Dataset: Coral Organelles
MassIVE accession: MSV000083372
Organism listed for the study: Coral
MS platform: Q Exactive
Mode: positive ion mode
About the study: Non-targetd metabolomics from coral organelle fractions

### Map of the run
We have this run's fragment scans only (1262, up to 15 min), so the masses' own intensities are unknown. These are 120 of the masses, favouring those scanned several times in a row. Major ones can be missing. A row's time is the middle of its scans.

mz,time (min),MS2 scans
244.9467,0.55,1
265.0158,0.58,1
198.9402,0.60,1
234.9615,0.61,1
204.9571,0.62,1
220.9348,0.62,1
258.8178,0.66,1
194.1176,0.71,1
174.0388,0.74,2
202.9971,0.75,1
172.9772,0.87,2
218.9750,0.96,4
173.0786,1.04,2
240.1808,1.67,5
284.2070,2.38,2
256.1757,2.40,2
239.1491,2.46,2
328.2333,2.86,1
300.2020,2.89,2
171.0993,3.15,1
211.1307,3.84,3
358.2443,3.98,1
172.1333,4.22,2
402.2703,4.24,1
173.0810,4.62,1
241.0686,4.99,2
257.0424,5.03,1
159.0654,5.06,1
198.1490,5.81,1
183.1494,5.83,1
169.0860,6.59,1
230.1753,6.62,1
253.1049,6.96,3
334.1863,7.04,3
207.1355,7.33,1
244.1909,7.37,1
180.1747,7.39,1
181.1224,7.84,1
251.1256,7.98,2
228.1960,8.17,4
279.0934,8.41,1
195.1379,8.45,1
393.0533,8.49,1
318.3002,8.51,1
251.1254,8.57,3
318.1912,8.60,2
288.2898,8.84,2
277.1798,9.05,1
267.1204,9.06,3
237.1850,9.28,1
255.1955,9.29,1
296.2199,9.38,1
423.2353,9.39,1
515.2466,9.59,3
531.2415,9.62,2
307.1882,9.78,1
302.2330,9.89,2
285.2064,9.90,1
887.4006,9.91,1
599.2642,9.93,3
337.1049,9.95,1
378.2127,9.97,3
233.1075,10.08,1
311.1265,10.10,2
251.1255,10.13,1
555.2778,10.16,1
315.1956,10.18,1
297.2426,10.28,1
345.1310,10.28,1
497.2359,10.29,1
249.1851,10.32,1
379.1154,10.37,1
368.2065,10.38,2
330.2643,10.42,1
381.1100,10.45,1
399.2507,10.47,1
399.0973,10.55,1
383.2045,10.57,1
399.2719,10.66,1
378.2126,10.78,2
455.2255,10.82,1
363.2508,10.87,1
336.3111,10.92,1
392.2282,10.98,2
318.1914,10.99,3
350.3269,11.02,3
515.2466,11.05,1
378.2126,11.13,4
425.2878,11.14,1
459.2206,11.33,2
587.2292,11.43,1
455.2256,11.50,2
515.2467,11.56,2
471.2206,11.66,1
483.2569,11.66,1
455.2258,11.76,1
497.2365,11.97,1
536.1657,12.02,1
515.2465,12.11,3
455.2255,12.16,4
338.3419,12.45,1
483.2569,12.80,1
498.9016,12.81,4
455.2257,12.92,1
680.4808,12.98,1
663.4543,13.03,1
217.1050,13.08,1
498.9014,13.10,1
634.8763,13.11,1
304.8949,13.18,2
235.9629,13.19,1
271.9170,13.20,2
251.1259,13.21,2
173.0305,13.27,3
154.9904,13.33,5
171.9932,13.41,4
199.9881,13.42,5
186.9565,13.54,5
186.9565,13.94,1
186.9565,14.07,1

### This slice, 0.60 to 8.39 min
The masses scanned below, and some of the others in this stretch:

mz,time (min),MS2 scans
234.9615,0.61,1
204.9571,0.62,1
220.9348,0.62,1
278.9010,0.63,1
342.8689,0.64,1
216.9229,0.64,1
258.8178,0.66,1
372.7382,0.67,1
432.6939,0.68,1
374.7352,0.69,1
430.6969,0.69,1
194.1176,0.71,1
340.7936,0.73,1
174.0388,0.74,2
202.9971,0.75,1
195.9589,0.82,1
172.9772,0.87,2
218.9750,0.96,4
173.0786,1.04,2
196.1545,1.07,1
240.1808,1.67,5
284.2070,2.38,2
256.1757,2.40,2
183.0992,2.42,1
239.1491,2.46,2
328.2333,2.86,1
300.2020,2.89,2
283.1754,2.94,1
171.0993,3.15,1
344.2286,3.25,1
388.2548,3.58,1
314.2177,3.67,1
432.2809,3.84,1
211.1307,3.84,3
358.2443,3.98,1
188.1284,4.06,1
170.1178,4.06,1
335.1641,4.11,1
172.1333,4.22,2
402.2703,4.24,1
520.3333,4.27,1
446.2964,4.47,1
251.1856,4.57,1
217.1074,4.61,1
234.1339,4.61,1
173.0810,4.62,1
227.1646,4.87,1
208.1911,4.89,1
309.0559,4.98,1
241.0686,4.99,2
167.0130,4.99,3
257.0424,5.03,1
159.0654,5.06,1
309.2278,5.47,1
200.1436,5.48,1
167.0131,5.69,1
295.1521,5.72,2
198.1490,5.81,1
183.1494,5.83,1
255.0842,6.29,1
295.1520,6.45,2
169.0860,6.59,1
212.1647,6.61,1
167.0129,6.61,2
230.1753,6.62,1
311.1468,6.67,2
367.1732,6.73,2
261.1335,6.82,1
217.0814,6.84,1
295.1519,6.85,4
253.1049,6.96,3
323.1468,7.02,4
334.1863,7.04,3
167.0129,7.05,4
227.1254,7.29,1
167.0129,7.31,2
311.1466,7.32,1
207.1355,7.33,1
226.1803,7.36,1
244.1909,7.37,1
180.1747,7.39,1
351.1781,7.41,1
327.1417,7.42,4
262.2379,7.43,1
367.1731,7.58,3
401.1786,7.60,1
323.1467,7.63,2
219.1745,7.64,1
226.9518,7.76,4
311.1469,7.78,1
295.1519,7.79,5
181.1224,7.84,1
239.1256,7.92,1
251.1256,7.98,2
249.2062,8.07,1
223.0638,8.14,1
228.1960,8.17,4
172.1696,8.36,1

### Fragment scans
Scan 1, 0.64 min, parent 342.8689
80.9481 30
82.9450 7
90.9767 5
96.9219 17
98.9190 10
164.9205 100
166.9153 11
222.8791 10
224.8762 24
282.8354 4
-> Likely inorganic or metal-containing ion. Estimated probability 0.80.

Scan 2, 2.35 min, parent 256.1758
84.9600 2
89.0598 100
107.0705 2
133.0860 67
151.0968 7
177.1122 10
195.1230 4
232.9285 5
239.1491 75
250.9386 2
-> [M+NH4]+ of C10H22O6: pentaethylene glycol, OCCOCCOCCOCCOCCO. Estimated probability 0.91. Likely class: Organooxygen compounds.
Annotated peaks: 89.0598 C4H9O2+ (*CCOCCO); 133.0860 C6H13O3+ (*CCOCCOCCO); 151.0968 C6H15O4+ (*OCCOCCOCCO); 177.1122 C8H17O4+ (*CCOCCOCCOCCO); 195.1230 C8H19O5+ (*OCCOCCOCCOCCO); 239.1491 C10H23O6+ (loss of NH3)
Ranked candidates for C10H22O6 [M+NH4]+: pentaethylene glycol, OCCOCCOCCOCCOCCO 91%; not listed 9%

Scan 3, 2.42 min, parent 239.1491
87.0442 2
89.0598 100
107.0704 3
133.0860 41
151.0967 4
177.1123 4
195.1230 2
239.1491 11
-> Elutes with scan 2, and together they fit one molecule, C10H22O6, as [M+NH4]+ there and [M+H]+ here. That would make the ion C10H23O6+.
Annotated peaks: 89.0598 C4H9O2+; 133.0860 C6H13O3+; 177.1123 C8H17O4+ (loss of C2H6O2); 239.1491 C10H23O6+ (precursor)

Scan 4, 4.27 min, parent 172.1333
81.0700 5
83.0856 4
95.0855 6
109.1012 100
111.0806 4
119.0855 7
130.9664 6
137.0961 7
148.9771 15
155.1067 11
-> Likely formula C9H14O2 ([M+NH4]+, ion C9H18NO2+). Estimated probability 0.82.
Annotated peaks: 81.0700 C6H9+ (loss of C3H9NO2); 83.0856 C6H11+ (loss of C3H7NO2); 95.0855 C7H11+ (loss of C2H7NO2); 109.1012 C8H13+ (loss of CH5NO2); 111.0806 C7H11O+ (loss of C2H7NO); 119.0855 C9H11+ (loss of 2 H2O + NH3); 137.0961 C9H13O+ (loss of H2O + NH3); 155.1067 C9H15O2+ (loss of NH3)

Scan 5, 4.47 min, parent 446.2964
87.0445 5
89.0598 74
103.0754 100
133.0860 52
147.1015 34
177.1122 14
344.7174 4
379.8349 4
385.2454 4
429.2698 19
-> Likely formula C19H40O10 ([M+NH4]+, ion C19H44NO10+). Estimated probability 0.98. Likely class: Organooxygen compounds.
Annotated peaks: 87.0445 C4H7O2+; 89.0598 C4H9O2+; 103.0754 C5H11O2+; 133.0860 C6H13O3+; 147.1015 C7H15O3+; 177.1122 C8H17O4+; 429.2698 C19H41O10+ (loss of NH3)
Ranked candidates for C19H40O10 [M+NH4]+: nonaethylene glycol monomethyl ether, COCCOCCOCCOCCOCCOCCOCCOCCOCCO 50%; not listed 50%

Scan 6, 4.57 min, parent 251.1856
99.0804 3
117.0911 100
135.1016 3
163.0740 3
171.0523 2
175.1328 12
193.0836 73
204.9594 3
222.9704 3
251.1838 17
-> Likely formula C12H26O5 ([M+H]+, ion C12H27O5+). Estimated probability 0.99. Likely class: Organooxygen compounds.
Annotated peaks: 117.0911 C6H13O2+; 175.1328 C9H19O3+ (loss of C3H8O2); 251.1838 C12H27O5+ (precursor)
Ranked candidates for C12H26O5 [M+H]+: Tetrapropylene glycol, CC(O)COC(C)COC(C)COC(C)CO 45%; CC(O)COC(C)COCC(C)OCC(C)O 8%; CC(O)COCC(C)OC(C)COCC(C)O 7%; 1-[2-[2-(2-hydroxypropoxy)propoxy]propoxy]propan-2-ol, CC(O)COCC(C)OCC(C)OCC(C)O 5%; CC(CO)OC(C)COCC(C)OC(C)CO (in silico) 3%; not listed 32%

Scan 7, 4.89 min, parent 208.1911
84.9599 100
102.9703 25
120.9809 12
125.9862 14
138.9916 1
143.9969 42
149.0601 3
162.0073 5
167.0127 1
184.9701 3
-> Best ion formula, uncertain: C10H26NO3+. This spectrum alone may not be enough to confirm it. Some main peaks are unassigned, so the spectrum may be mixed.

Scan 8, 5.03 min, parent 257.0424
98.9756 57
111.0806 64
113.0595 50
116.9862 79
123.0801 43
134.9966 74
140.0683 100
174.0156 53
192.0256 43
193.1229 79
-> Best ion formula, uncertain: C9H14KO6+. This ion alone may not settle the call.

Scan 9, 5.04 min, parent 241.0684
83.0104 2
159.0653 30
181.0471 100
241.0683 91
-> [M+Na]+ of C9H14O6: triacetin, CC(=O)OCC(COC(C)=O)OC(C)=O. Estimated probability 0.91. Likely class: Glycerolipids.
Annotated peaks: 159.0653 C7H11O4+ (loss of C2H3NaO2); 181.0471 C7H10NaO4+ (loss of C2H4O2); 241.0683 C9H14NaO6+ (precursor)
Ranked candidates for C9H14O6 [M+Na]+: triacetin, CC(=O)OCC(COC(C)=O)OC(C)=O 91%; not listed 9%

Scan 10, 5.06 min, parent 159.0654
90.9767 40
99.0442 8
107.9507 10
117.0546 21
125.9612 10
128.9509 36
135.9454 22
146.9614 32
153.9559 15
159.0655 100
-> Best ion formula, uncertain: C7H11O4+. This scan alone may not settle the call. Some main peaks are unassigned, so the spectrum may be mixed.

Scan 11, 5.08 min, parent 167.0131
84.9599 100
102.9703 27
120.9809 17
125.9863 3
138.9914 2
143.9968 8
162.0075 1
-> Likely inorganic or metal-containing ion. Estimated probability 0.80.

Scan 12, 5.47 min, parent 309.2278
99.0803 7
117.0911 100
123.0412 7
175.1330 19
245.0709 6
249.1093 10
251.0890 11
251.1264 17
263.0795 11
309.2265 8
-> Likely formula C15H32O6 ([M+H]+, ion C15H33O6+). This scan alone may not settle the call. Estimated probability 0.91.
Annotated peaks: 99.0803 C6H11O+; 117.0911 C6H13O2+; 175.1330 C9H19O3+; 309.2265 C15H33O6+ (precursor)
Ranked candidates for C15H32O6 [M+H]+: PPG (5), CC(O)COC(C)COC(C)COC(C)COC(C)CO 24%; OCCCOCCCOCCCOCCCOCCCO 5%; CC(O)COCC(C)OC(C)COCC(C)OC(C)CO 5%; COC(C)COCC(C)OCCOC(C)COCC(C)O 3%; not listed 63%

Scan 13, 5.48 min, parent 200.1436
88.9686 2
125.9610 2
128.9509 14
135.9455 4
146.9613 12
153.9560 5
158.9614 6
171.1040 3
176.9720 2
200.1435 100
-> Likely inorganic or metal-containing ion. Estimated probability 0.80.

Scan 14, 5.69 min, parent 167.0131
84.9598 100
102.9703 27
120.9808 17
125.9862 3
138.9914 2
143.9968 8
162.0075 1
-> Likely inorganic or metal-containing ion. Estimated probability 0.80.

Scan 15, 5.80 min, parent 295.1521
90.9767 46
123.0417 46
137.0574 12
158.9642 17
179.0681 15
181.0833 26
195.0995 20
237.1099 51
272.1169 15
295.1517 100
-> Best ion formula, uncertain: C14H24NaO5+. Estimated probability 0.58.
Annotated peaks: 137.0574 C6H10NaO2+; 181.0833 C8H14NaO3+; 195.0995 C9H16NaO3+; 237.1099 C11H18NaO4+ (loss of C3H6O); 295.1517 C14H24NaO5+ (precursor)

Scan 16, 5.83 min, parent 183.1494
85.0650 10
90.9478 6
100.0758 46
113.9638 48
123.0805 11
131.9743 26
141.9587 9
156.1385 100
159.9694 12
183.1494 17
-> Likely formula C10H18N2O ([M+H]+, ion C10H19N2O+). Estimated probability 0.93.
Annotated peaks: 85.0650 C5H9O+ (loss of C5H10N2); 100.0758 C5H10NO+ (loss of C5H9N); 156.1385 C9H18NO+ (loss of HCN); 183.1494 C10H19N2O+ (precursor)

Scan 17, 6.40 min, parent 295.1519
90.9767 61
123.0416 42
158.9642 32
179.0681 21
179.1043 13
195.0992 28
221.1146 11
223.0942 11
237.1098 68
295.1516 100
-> Best ion formula, uncertain: C14H24NaO5+. Estimated probability 0.58.
Annotated peaks: 179.1043 C9H16NaO2+; 195.0992 C9H16NaO3+; 221.1146 C11H18NaO3+ (loss of C3H6O2); 223.0942 C10H16NaO4+ (loss of C4H8O); 237.1098 C11H18NaO4+ (loss of C3H6O); 295.1516 C14H24NaO5+ (precursor)

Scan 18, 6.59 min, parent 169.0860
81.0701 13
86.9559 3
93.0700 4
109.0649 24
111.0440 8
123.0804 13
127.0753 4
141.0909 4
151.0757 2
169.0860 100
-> Likely formula C9H12O3 ([M+H]+, ion C9H13O3+). Estimated probability 0.80.
Annotated peaks: 81.0701 C6H9+ (loss of C3H4O3); 93.0700 C7H9+ (loss of C2H4O3); 109.0649 C7H9O+ (loss of C2H4O2); 111.0440 C6H7O2+ (loss of C3H6O); 127.0753 C7H11O2+ (loss of C2H2O); 141.0909 C8H13O2+ (loss of CO); 151.0757 C9H11O2+ (loss of H2O); 169.0860 C9H13O3+ (precursor)
Ranked candidates for C9H12O3 [M+H]+: 3,5-dimethyl-5-(2-oxopropyl)furan-2-one, CC(=O)CC1(C)C=C(C)C(=O)O1 10%; 3-methyl-2-(3-oxobutyl)-2H-furan-5-one, CC(=O)CCC1OC(=O)C=C1C 8%; CC(=O)CC1(C)OC(C)=CC1=O (in silico) 4%; not listed 78%

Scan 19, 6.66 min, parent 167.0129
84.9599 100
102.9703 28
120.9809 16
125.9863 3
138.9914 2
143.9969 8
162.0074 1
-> Likely inorganic or metal-containing ion. Estimated probability 0.80.

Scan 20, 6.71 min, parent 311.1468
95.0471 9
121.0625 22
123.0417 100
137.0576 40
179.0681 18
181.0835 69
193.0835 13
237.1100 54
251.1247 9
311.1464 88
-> Likely formula C14H24O6 ([M+Na]+, ion C14H24NaO6+). Estimated probability 0.86.
Annotated peaks: 95.0471 C4H8NaO+; 121.0625 C6H10NaO+; 137.0576 C6H10NaO2+; 181.0835 C8H14NaO3+; 193.0835 C9H14NaO3+; 237.1100 C11H18NaO4+ (loss of C3H6O2); 251.1247 C12H20NaO4+ (loss of C2H4O2); 311.1464 C14H24NaO6+ (precursor)

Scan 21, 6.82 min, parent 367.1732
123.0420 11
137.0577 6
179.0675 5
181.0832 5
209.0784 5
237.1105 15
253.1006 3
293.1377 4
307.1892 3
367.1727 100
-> Best ion formula, uncertain: C17H28NaO7+. Estimated probability 0.72.
Annotated peaks: 137.0577 C6H10NaO2+; 181.0832 C8H14NaO3+; 209.0784 C9H14NaO4+; 237.1105 C11H18NaO4+; 367.1727 C17H28NaO7+ (precursor)

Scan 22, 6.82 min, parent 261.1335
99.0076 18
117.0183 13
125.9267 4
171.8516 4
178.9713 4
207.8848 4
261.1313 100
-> Fragments with one fitting formula: 117.0183 C4H5O4+, 99.0076 C4H3O3+. Formula candidates: C12H21O6+, score 0.40. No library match.

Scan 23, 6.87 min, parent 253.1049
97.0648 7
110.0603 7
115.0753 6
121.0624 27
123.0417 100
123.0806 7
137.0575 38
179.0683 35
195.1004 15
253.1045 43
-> Likely formula C11H18O5 ([M+Na]+, ion C11H18NaO5+). Estimated probability 0.84.
Annotated peaks: 97.0648 C6H9O+; 115.0753 C6H11O2+; 121.0624 C6H10NaO+; 137.0575 C6H10NaO2+; 195.1004 C9H16NaO3+ (loss of C2H2O2); 253.1045 C11H18NaO5+ (precursor)

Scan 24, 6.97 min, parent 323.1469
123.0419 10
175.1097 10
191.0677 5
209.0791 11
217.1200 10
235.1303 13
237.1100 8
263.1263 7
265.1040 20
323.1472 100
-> Likely formula C15H24O6 ([M+Na]+, ion C15H24NaO6+). Estimated probability 0.88.
Annotated peaks: 175.1097 C10H16NaO+; 191.0677 C9H12NaO3+; 209.0791 C9H14NaO4+; 217.1200 C12H18NaO2+; 235.1303 C12H20NaO3+ (loss of C3H4O3); 237.1100 C11H18NaO4+ (loss of C4H6O2); 263.1263 C13H20NaO4+ (loss of C2H4O2); 265.1040 C12H18NaO5+ (loss of C3H6O); 323.1472 C15H24NaO6+ (precursor)

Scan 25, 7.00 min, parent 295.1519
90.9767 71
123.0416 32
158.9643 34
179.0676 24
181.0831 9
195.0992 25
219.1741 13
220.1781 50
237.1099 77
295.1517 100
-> Best ion formula, uncertain: C14H24NaO5+.

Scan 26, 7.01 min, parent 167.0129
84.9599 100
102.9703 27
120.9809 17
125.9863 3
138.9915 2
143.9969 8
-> Likely inorganic or metal-containing ion. Estimated probability 0.80.

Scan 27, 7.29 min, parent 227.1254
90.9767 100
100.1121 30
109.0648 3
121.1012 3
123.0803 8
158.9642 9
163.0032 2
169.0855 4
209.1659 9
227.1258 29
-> No formula scored well. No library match.

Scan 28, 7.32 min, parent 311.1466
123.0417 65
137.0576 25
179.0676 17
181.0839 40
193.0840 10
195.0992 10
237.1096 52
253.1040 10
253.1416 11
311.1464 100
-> Likely formula C14H24O6 ([M+Na]+, ion C14H24NaO6+). Estimated probability 0.85.
Annotated peaks: 137.0576 C6H10NaO2+; 181.0839 C8H14NaO3+; 193.0840 C9H14NaO3+; 195.0992 C9H16NaO3+; 237.1096 C11H18NaO4+ (loss of C3H6O2); 253.1040 C11H18NaO5+ (loss of C3H6O); 253.1416 C12H22NaO4+ (loss of C2H2O2); 311.1464 C14H24NaO6+ (precursor)

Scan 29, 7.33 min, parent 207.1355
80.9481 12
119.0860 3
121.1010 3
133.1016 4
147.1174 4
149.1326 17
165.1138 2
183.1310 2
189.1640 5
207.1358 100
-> Best ion formula, uncertain: C11H20NaO2+. Estimated probability 0.69.
Annotated peaks: 119.0860 C9H11+; 121.1010 C9H13+; 133.1016 C10H13+; 147.1174 C11H15+; 149.1326 C11H17+; 207.1358 C11H20NaO2+ (precursor)

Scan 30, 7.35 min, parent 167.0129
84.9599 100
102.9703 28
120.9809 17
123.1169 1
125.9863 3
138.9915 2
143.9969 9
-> Likely inorganic or metal-containing ion. Estimated probability 0.80.

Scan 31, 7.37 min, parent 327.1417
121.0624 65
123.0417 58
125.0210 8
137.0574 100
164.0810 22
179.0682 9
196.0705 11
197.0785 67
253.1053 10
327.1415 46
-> Likely formula C14H24O7 ([M+Na]+, ion C14H24NaO7+). Estimated probability 0.86.
Annotated peaks: 121.0624 C6H10NaO+; 125.0210 C4H6NaO3+; 137.0574 C6H10NaO2+; 197.0785 C8H14NaO4+; 253.1053 C11H18NaO5+ (loss of C3H6O2); 327.1415 C14H24NaO7+ (precursor)

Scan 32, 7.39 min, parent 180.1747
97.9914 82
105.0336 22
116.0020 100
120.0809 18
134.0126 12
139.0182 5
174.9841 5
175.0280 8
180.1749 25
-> Best ion formula, uncertain: C12H22N+. This ion alone may not settle the call. Some main peaks are unassigned, so the spectrum may be mixed.

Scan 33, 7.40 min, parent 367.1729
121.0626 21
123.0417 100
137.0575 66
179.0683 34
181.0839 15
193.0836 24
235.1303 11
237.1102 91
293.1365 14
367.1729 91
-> Likely formula C17H28O7 ([M+Na]+, ion C17H28NaO7+). Estimated probability 0.84.
Annotated peaks: 121.0626 C6H10NaO+; 137.0575 C6H10NaO2+; 181.0839 C8H14NaO3+; 193.0836 C9H14NaO3+; 235.1303 C12H20NaO3+; 237.1102 C11H18NaO4+; 293.1365 C14H22NaO5+ (loss of C3H6O2); 367.1729 C17H28NaO7+ (precursor)

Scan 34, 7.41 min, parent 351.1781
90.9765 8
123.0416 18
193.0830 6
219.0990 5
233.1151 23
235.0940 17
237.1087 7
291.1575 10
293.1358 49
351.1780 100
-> Likely formula C17H28O6 ([M+Na]+, ion C17H28NaO6+). Estimated probability 0.84.
Annotated peaks: 193.0830 C9H14NaO3+; 219.0990 C11H16NaO3+; 233.1151 C12H18NaO3+; 235.0940 C11H16NaO4+; 291.1575 C15H24NaO4+ (loss of C2H4O2); 293.1358 C14H22NaO5+ (loss of C3H6O); 351.1780 C17H28NaO6+ (precursor)

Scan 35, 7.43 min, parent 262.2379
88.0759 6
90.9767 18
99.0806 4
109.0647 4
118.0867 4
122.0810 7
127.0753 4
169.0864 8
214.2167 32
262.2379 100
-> Best ion formula, uncertain: C14H32NO3+. Estimated probability 0.69.
Annotated peaks: 88.0759 C4H10NO+; 99.0806 C6H11O+; 109.0647 C7H9O+; 118.0867 C5H12NO2+; 122.0810 C4H12NO3+; 127.0753 C7H11O2+; 214.2167 C13H28NO+ (loss of CH4O2); 262.2379 C14H32NO3+ (precursor)
Ranked candidates for C14H32NO3 [M]+: CCCCCCCCCC[N+](O)(CCO)CCO (in silico) 14%; not listed 86%

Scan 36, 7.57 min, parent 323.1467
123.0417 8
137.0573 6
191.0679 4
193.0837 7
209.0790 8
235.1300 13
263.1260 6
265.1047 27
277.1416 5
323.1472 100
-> Likely formula C15H24O6 ([M+Na]+, ion C15H24NaO6+). Estimated probability 0.86.
Annotated peaks: 137.0573 C6H10NaO2+; 191.0679 C9H12NaO3+; 193.0837 C9H14NaO3+; 209.0790 C9H14NaO4+; 235.1300 C12H20NaO3+ (loss of C3H4O3); 263.1260 C13H20NaO4+ (loss of C2H4O2); 265.1047 C12H18NaO5+ (loss of C3H6O); 277.1416 C14H22NaO4+ (loss of CH2O2); 323.1472 C15H24NaO6+ (precursor)

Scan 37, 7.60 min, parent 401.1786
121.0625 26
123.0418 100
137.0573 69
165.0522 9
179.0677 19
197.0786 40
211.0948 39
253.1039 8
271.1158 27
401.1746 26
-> Likely formula C17H30O9 ([M+Na]+, ion C17H30NaO9+). This scan alone may not settle the call. Estimated probability 0.81.
Annotated peaks: 121.0625 C6H10NaO+; 137.0573 C6H10NaO2+; 165.0522 C7H10NaO3+; 197.0786 C8H14NaO4+; 211.0948 C9H16NaO4+; 271.1158 C11H20NaO6+; 401.1746 C17H30NaO9+ (precursor)

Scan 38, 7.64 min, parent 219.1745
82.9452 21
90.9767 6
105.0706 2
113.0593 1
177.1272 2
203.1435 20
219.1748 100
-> The ion is C15H23O+.

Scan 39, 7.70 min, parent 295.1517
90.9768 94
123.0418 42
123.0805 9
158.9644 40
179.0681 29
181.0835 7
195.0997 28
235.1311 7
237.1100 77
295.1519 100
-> Best ion formula, uncertain: C14H24NaO5+. Estimated probability 0.58.
Annotated peaks: 181.0835 C8H14NaO3+; 195.0997 C9H16NaO3+; 235.1311 C12H20NaO3+ (loss of C2H4O2); 237.1100 C11H18NaO4+ (loss of C3H6O); 295.1519 C14H24NaO5+ (precursor)

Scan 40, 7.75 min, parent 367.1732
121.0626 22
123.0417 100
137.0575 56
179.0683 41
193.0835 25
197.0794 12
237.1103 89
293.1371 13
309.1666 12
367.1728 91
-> Likely formula C17H28O7 ([M+Na]+, ion C17H28NaO7+). Estimated probability 0.82.
Annotated peaks: 121.0626 C6H10NaO+; 137.0575 C6H10NaO2+; 193.0835 C9H14NaO3+; 197.0794 C8H14NaO4+; 237.1103 C11H18NaO4+; 293.1371 C14H22NaO5+ (loss of C3H6O2); 367.1728 C17H28NaO7+ (precursor)

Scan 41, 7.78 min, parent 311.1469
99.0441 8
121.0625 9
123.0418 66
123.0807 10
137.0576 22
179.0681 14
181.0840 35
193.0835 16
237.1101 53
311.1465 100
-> Likely formula C14H24O6 ([M+Na]+, ion C14H24NaO6+). Estimated probability 0.85.
Annotated peaks: 99.0441 C5H7O2+; 121.0625 C6H10NaO+; 137.0576 C6H10NaO2+; 181.0840 C8H14NaO3+; 193.0835 C9H14NaO3+; 237.1101 C11H18NaO4+ (loss of C3H6O2); 311.1465 C14H24NaO6+ (precursor)

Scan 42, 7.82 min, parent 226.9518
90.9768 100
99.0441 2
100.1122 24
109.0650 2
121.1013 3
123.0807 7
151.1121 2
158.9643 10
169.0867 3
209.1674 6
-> Likely salt cluster ion. Estimated probability 0.97.

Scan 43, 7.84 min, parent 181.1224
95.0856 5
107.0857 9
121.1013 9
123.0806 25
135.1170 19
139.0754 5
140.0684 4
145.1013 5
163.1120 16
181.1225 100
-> Tentative: Dihydroactinidiolide (C11H16O2, [M+H]+), CC1(C)CCCC2(C)OC(=O)C=C12, or a close isomer. (Benzofurans).
Annotated peaks: 95.0856 C7H11+ (loss of C4H6O2); 107.0857 C8H11+ (loss of C3H6O2); 121.1013 C9H13+ (loss of C2H4O2); 135.1170 C10H15+ (loss of CH2O2); 139.0754 C8H11O2+ (loss of C3H6); 145.1013 C11H13+ (loss of 2 H2O); 163.1120 C11H15O+ (loss of H2O); 181.1225 C11H17O2+ (precursor)

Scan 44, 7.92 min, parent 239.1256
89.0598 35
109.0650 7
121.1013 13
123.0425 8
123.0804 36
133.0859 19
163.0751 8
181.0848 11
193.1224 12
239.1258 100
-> Best ion formula, uncertain: C11H20NaO4+. This spectrum alone may not be enough to confirm it. Estimated probability 0.74.
Annotated peaks: 89.0598 C4H9O2+; 109.0650 C7H9O+; 121.1013 C9H13+; 133.0859 C6H13O3+; 239.1258 C11H20NaO4+ (precursor)

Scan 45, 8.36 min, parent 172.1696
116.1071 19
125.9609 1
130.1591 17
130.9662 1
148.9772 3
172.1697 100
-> Likely formula C10H21NO ([M+H]+, ion C10H22NO+). Estimated probability 0.98.
Annotated peaks: 116.1071 C6H14NO+ (loss of C4H8); 130.1591 C8H20N+ (loss of C2H2O); 172.1697 C10H22NO+ (precursor)
Ranked candidates for C10H21NO [M+H]+: N,N-Dibutylacetamide, CCCCN(CCCC)C(C)=O 17%; not listed 83%

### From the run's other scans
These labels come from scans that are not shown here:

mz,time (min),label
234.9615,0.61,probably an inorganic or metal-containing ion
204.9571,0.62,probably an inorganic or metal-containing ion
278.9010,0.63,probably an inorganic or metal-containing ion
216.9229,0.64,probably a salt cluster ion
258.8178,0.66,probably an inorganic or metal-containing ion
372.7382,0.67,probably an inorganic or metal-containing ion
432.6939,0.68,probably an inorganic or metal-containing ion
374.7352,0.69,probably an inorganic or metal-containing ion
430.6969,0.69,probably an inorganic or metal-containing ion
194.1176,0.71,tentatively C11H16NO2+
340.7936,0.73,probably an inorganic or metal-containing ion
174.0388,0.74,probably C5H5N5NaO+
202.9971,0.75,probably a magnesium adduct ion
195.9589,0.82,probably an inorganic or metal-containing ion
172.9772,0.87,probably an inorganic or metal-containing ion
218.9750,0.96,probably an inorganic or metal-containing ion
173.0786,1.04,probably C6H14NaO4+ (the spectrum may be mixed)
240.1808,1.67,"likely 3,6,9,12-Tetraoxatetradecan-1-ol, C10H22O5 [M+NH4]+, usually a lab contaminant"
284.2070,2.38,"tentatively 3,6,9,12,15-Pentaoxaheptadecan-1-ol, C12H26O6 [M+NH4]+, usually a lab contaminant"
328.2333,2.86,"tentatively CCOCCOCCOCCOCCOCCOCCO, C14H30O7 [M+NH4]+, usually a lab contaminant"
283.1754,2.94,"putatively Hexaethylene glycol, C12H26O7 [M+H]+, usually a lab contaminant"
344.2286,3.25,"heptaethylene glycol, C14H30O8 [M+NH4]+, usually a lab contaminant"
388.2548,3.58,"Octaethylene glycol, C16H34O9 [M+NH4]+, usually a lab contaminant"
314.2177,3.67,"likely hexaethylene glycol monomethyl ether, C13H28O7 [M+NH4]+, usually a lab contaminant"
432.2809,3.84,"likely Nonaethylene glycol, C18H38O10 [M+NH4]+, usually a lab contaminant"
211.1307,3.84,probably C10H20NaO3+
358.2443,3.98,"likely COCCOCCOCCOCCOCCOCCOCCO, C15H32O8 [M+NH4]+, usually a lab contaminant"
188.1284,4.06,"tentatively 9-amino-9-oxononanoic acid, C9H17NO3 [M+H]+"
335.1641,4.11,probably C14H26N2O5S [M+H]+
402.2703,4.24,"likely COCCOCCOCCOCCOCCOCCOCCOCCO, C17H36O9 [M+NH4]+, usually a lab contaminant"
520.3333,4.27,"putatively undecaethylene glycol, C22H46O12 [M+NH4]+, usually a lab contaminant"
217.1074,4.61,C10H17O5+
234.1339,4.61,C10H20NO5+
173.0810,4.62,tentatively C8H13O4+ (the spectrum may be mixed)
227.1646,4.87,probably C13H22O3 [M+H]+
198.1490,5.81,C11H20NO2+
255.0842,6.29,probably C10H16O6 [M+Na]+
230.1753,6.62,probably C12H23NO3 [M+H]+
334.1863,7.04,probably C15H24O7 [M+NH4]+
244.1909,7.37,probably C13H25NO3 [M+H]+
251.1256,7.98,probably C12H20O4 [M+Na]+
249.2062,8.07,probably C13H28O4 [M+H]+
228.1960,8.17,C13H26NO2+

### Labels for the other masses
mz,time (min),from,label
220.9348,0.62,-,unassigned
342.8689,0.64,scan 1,probably an inorganic or metal-containing ion
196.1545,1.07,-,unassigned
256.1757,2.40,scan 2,"pentaethylene glycol, C10H22O6 [M+NH4]+, usually a lab contaminant"
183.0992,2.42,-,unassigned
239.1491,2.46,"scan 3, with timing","probably [M+H]+ of the molecule that gives 256.1757 (pentaethylene glycol), usually a lab contaminant"
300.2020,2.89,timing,"probably [M+NH4]+ of the molecule that gives 283.1754 (putatively Hexaethylene glycol), usually a lab contaminant"
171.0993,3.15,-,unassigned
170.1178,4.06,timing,probably [M+H-H2O]+ of the molecule that gives 188.1284 (tentatively 9-amino-9-oxononanoic acid)
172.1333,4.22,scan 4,probably C9H14O2 [M+NH4]+
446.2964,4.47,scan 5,probably C19H40O10 [M+NH4]+
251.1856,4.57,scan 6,probably C12H26O5 [M+H]+
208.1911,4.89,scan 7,tentatively C10H26NO3+ (the spectrum may be mixed)
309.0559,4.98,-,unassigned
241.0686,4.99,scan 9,"triacetin, C9H14O6 [M+Na]+"
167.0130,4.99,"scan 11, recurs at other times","probably an inorganic or metal-containing ion (perhaps background, or a peak's tail)"
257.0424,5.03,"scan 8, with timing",probably [M+K]+ of the molecule that gives 241.0686 (triacetin)
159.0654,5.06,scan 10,tentatively C7H11O4+ (the spectrum may be mixed)
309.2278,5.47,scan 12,probably C15H32O6 [M+H]+
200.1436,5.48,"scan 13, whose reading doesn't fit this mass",unassigned
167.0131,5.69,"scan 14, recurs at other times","probably an inorganic or metal-containing ion (perhaps background, or a peak's tail)"
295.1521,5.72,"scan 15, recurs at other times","tentatively C14H24NaO5+ (perhaps background, or a peak's tail)"
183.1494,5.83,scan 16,probably C10H18N2O [M+H]+
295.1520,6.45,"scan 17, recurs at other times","tentatively C14H24NaO5+ (perhaps background, or a peak's tail)"
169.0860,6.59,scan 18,probably C9H12O3 [M+H]+
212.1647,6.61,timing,probably [M+H-H2O]+ of the molecule that gives 230.1753 (C12H23NO3)
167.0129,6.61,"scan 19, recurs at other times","probably an inorganic or metal-containing ion (perhaps background, or a peak's tail)"
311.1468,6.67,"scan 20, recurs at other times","probably C14H24O6 [M+Na]+ (perhaps background, or a peak's tail)"
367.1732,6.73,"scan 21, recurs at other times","tentatively C17H28NaO7+ (perhaps background, or a peak's tail)"
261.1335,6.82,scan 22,unassigned
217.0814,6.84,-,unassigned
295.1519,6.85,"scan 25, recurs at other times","tentatively C14H24NaO5+ (perhaps background, or a peak's tail)"
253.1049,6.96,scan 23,probably C11H18O5 [M+Na]+
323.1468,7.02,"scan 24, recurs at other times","probably C15H24O6 [M+Na]+ (perhaps background, or a peak's tail)"
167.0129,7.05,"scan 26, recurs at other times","probably an inorganic or metal-containing ion (perhaps background, or a peak's tail)"
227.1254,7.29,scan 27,unassigned
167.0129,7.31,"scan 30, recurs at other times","probably an inorganic or metal-containing ion (perhaps background, or a peak's tail)"
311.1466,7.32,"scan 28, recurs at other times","probably C14H24O6 [M+Na]+ (perhaps background, or a peak's tail)"
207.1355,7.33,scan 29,tentatively C11H20NaO2+
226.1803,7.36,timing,probably [M+H-H2O]+ of the molecule that gives 244.1909 (C13H25NO3)
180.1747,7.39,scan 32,tentatively C12H22N+ (the spectrum may be mixed)
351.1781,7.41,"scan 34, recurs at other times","probably C17H28O6 [M+Na]+ (perhaps background, or a peak's tail)"
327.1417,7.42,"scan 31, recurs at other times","probably C14H24O7 [M+Na]+ (perhaps background, or a peak's tail)"
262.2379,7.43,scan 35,tentatively C14H32NO3+
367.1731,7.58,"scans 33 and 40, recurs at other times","probably C17H28O7 [M+Na]+ (perhaps background, or a peak's tail)"
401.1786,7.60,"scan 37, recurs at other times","probably C17H30O9 [M+Na]+ (perhaps background, or a peak's tail)"
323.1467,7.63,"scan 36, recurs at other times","probably C15H24O6 [M+Na]+ (perhaps background, or a peak's tail)"
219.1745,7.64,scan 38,probably C15H23O+
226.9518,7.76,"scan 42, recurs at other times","probably a salt cluster ion (perhaps background, or a peak's tail)"
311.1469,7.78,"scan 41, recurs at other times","probably C14H24O6 [M+Na]+ (perhaps background, or a peak's tail)"
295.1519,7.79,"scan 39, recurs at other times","tentatively C14H24NaO5+ (perhaps background, or a peak's tail)"
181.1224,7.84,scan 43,"tentatively Dihydroactinidiolide or an isomer, C11H16O2 [M+H]+"
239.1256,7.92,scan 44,tentatively C11H20NaO4+
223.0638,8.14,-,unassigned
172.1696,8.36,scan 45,probably C10H21NO [M+H]+

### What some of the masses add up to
- At 2.40 min, 2 masses probably come from one molecule, pentaethylene glycol (C10H22O6), usually a lab contaminant: 256.1757 [M+NH4]+ and 239.1491 [M+H]+.
- At 2.94 min, 2 masses probably come from one molecule, putatively Hexaethylene glycol (C12H26O7), usually a lab contaminant: 283.1754 [M+H]+ and 300.2020 [M+NH4]+.
- At 4.06 min, 2 masses probably come from one molecule, tentatively 9-amino-9-oxononanoic acid (C9H17NO3): 188.1284 [M+H]+ and 170.1178 [M+H-H2O]+.
- At 4.99 min, 2 masses probably come from one molecule, triacetin (C9H14O6): 241.0686 [M+Na]+ and 257.0424 [M+K]+.
- At 6.62 min, 2 masses probably come from one molecule, C12H23NO3: 230.1753 [M+H]+ and 212.1647 [M+H-H2O]+.
- At 7.37 min, 2 masses probably come from one molecule, C13H25NO3: 244.1909 [M+H]+ and 226.1803 [M+H-H2O]+.